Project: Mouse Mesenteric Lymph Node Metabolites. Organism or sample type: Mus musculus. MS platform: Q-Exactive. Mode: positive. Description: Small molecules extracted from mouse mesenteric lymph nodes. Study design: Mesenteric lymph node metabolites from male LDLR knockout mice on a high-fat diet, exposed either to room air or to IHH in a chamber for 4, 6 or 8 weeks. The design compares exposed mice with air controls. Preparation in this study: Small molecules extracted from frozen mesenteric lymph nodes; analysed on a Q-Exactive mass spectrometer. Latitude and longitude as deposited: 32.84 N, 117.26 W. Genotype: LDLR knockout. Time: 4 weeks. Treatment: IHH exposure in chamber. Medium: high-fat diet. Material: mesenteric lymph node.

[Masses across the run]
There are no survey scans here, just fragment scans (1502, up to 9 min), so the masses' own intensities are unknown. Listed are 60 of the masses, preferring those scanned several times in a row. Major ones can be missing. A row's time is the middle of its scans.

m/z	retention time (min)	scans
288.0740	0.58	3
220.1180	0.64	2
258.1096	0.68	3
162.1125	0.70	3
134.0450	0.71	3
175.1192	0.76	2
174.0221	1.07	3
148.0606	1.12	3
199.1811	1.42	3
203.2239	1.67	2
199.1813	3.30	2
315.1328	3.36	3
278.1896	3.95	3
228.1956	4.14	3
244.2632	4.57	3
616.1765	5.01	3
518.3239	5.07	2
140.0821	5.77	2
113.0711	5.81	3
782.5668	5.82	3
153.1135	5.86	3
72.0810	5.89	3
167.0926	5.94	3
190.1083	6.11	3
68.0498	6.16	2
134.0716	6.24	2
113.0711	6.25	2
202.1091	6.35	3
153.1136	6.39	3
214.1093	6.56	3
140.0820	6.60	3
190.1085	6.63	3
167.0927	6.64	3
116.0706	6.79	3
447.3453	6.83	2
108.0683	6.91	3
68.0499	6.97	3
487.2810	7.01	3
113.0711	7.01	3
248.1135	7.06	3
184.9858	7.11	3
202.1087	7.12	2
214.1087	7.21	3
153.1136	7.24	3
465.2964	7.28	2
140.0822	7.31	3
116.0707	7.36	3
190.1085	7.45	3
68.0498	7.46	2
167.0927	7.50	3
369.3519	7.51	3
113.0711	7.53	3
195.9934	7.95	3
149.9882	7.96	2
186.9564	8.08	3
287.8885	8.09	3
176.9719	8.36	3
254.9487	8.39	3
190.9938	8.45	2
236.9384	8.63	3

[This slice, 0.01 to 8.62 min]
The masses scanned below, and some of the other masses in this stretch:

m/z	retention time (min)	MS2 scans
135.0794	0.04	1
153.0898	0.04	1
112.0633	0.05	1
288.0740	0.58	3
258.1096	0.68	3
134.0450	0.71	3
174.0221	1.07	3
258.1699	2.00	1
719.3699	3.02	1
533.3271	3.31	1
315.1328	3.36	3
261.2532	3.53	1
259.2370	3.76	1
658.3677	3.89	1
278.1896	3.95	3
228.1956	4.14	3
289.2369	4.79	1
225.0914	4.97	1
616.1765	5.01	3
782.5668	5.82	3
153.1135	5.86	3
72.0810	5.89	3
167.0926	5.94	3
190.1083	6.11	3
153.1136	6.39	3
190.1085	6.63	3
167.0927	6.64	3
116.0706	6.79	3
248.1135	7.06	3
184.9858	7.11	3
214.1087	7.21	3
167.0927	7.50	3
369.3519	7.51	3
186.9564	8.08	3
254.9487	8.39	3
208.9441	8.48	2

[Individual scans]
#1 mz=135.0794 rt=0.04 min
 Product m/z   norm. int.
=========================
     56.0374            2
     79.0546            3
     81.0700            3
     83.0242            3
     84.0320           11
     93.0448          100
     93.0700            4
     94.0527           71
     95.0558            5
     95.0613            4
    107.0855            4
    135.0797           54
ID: Best ion formula, uncertain: C9H11O+. Another ion of the same compound would help confirm this. Some main peaks are unassigned, so the spectrum may be mixed.

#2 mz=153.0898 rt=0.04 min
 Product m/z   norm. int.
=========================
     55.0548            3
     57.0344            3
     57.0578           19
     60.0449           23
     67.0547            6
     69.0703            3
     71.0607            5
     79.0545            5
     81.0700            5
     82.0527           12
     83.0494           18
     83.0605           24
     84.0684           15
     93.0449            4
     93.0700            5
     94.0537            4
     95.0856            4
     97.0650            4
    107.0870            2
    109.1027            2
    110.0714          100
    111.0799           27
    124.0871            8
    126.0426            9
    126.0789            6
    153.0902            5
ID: Ion C9H13O2+, likely [M+H]+ of C9H12O2; structure open.

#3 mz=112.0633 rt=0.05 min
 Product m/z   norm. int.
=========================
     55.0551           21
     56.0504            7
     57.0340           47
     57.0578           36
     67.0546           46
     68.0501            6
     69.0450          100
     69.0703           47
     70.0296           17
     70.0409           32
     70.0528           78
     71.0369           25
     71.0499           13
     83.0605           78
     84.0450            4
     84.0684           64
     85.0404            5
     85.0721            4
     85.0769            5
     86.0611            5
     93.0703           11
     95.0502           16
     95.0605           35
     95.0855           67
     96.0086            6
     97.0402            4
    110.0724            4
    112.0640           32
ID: Mass differences fit CO to 84.0684, C2H2O to 70.0528. Low-mass fragments fit 95.0605 C5H7N2+, 83.0605 C4H7N2+, 71.0499 C4H7O+, 70.0296 C3H4NO+, 69.0450 C3H5N2+, 68.0501 C4H6N+, 67.0546 C5H7+, 57.0340 C3H5O+, 56.0504 C3H6N+, 55.0551 C4H7+.

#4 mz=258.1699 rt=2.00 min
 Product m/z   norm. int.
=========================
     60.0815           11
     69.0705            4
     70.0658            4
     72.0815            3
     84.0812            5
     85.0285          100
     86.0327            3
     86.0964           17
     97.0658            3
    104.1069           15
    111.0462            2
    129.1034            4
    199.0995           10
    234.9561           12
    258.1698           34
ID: Best ion formula, uncertain: C13H24NO4+.
Peak assignments: 258.1698: precursor; 104.1069: C5H14NO+; 86.0964: C5H12N+; 85.0285: C4H5O2+; 84.0812: C5H10N+; 60.0815: C3H10N+

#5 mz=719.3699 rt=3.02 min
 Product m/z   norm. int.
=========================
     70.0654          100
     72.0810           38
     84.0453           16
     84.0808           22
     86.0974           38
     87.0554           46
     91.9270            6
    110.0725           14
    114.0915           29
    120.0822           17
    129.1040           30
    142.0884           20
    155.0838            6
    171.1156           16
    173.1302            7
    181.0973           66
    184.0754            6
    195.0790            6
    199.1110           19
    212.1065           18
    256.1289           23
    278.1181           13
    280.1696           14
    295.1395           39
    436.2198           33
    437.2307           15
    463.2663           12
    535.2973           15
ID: Low-mass fragments fit 87.0554 C3H7N2O+, 86.0974 C5H12N+, 84.0808 C5H10N+, 84.0453 C4H6NO+, 72.0810 C4H10N+, 70.0654 C4H8N+.

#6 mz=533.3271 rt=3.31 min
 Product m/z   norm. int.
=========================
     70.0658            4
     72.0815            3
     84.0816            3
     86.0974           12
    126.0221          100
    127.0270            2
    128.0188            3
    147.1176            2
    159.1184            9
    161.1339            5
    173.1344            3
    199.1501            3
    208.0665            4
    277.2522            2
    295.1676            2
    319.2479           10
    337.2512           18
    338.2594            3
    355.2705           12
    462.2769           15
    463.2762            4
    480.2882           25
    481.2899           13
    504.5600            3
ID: Likely taurohyocholic acid, CC(CCC(=O)NCCS(=O)(=O)O)C1CCC2C3C(O)C(O)C4CC(O)CCC4(C)C3CCC12C or a close isomer (C26H45NO7S, [M+NH4]+).
Chance of each structure for C26H45NO7S [M+NH4]+: 0.40 taurohyocholic acid, CC(CCC(=O)NCCS(=O)(=O)O)C1CCC2C3C(O)C(O)C4CC(O)CCC4(C)C3CCC12C; 0.16 CC(CCC(=O)NCCS(=O)(=O)O)C1CCC2C3(O)CCC4CC(O)CCC4(C)C3CC(O)C12C; 0.07 CC(CCC(=O)NCCS(=O)(=O)O)C1CCC2(O)C3C(O)CC4CC(O)CCC4(C)C3CCC12C; 0.04 CC(CCC(=O)NCCS(=O)(=O)O)C1CCC2C3C(O)CC4CC(O)CCC4(C)C3(O)CCC12C; 0.33 not listed
Peak assignments: 126.0221: C2H8NO3S+; 86.0974: C5H12N+

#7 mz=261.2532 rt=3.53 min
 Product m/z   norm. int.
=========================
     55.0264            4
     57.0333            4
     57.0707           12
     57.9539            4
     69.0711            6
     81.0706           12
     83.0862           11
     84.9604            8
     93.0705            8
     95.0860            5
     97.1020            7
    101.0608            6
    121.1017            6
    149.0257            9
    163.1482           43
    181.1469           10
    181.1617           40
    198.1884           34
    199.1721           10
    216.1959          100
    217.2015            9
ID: Best ion formula, uncertain: C14H33N2O2+.
Peak assignments: 216.1959: C12H26NO2+ (loss of C2H7N); 121.1017: C9H13+; 101.0608: C5H9O2+; 97.1020: C7H13+; 95.0860: C7H11+; 93.0705: C7H9+; 83.0862: C6H11+; 81.0706: C6H9+; 69.0711: C5H9+; 57.0707: C4H9+; 57.0333: C3H5O+

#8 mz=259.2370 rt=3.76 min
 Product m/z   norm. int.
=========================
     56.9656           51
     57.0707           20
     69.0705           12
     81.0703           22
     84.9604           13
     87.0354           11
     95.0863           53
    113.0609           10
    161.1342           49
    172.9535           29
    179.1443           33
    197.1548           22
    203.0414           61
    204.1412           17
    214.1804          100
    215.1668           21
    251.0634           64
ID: Mass differences fit C2H7N to 214.1804. Low-mass fragments fit 69.0705 C5H9+, 57.0707 C4H9+.

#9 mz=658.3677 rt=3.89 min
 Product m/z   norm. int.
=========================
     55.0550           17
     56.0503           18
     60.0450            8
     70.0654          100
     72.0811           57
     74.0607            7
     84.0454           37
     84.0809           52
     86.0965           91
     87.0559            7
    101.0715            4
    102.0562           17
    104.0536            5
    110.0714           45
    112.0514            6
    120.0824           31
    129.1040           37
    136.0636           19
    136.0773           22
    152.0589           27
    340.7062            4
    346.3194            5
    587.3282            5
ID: Low-mass fragments fit 87.0559 C3H7N2O+, 86.0965 C5H12N+, 84.0809 C5H10N+, 84.0454 C4H6NO+, 74.0607 C3H8NO+, 72.0811 C4H10N+, 70.0654 C4H8N+, 60.0450 C2H6NO+, 56.0503 C3H6N+, 55.0550 C4H7+.

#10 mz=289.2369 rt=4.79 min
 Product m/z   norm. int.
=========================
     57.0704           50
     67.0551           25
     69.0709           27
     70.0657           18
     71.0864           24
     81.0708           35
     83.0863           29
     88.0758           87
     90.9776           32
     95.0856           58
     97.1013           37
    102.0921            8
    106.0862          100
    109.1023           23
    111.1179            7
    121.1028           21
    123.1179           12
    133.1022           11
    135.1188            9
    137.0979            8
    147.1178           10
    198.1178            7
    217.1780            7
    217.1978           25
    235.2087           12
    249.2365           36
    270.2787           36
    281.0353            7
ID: Low-mass fragments fit 111.1179 C8H15+, 97.1013 C7H13+, 88.0758 C4H10NO+, 83.0863 C6H11+, 81.0708 C6H9+, 71.0864 C5H11+, 70.0657 C4H8N+, 69.0709 C5H9+, 67.0551 C5H7+, 57.0704 C4H9+.

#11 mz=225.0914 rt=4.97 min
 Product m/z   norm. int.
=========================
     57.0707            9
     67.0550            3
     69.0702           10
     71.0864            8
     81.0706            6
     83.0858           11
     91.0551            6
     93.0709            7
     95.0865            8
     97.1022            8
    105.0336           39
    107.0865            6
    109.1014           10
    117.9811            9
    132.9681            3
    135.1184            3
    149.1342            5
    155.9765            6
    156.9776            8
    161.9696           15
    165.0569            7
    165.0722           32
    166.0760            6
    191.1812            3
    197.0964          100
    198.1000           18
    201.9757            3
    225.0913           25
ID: Best ion formula, uncertain: C15H13O2+. This spectrum alone may not be enough to confirm it.
Peak assignments: 225.0913: precursor; 197.0964: C14H13O+ (loss of CO); 105.0336: C7H5O+; 93.0709: C7H9+; 91.0551: C7H7+

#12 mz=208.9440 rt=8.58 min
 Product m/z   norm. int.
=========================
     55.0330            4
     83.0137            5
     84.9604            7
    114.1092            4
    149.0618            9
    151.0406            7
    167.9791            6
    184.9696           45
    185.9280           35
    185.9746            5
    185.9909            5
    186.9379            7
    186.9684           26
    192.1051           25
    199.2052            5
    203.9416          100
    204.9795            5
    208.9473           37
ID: Reads as inorganic or metal-containing ion.

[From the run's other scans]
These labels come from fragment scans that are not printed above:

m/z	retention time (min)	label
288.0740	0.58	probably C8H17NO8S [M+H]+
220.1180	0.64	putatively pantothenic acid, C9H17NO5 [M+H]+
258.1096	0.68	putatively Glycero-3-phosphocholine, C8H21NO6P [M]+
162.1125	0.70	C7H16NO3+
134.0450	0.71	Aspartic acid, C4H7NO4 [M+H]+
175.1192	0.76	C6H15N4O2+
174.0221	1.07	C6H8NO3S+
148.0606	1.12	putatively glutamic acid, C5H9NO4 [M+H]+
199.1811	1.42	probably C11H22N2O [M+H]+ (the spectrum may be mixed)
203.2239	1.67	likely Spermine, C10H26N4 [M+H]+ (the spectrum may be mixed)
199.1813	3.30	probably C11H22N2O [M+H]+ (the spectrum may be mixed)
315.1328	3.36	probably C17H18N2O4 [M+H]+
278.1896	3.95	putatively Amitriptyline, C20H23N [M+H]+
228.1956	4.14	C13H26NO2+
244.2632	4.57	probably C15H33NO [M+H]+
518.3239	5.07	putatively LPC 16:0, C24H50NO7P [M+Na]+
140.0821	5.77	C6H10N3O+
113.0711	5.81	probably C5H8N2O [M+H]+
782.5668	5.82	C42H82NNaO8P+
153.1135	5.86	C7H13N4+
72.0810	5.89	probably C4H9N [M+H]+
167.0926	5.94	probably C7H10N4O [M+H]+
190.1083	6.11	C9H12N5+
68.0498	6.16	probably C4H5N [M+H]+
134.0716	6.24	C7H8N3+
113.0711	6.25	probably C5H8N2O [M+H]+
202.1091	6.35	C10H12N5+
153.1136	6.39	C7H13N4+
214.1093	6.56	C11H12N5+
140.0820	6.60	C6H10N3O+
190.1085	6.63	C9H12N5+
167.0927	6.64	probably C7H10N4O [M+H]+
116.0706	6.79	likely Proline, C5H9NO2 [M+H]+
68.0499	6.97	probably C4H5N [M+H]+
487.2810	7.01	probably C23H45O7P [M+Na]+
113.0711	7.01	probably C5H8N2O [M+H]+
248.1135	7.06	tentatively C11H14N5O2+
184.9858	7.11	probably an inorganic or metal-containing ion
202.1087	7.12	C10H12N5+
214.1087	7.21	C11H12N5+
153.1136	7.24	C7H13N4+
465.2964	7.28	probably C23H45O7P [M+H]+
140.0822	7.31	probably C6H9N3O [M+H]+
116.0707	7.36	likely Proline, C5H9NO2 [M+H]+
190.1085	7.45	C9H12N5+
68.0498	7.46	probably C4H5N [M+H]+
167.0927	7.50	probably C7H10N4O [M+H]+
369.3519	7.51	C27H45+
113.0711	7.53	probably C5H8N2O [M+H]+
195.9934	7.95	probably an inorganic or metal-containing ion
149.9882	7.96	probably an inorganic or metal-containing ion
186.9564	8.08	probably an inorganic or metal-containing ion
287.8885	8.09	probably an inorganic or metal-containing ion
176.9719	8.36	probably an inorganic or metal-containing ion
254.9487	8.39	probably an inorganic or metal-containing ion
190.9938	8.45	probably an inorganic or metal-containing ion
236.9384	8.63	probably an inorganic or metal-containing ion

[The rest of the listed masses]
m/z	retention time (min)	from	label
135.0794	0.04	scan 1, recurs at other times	tentatively C9H11O+ (the spectrum may be mixed) (perhaps background, or a peak's tail)
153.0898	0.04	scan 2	probably C9H12O2 [M+H]+
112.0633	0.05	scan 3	no label
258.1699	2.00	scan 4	tentatively C13H24NO4+
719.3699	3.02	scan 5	no label
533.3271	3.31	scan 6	likely taurohyocholic acid or an isomer, C26H45NO7S [M+NH4]+
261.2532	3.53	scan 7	tentatively C14H33N2O2+
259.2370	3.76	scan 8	no label
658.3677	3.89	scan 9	no label
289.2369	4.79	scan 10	no label
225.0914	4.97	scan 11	tentatively C15H13O2+
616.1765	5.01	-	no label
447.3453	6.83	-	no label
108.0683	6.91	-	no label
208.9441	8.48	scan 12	probably an inorganic or metal-containing ion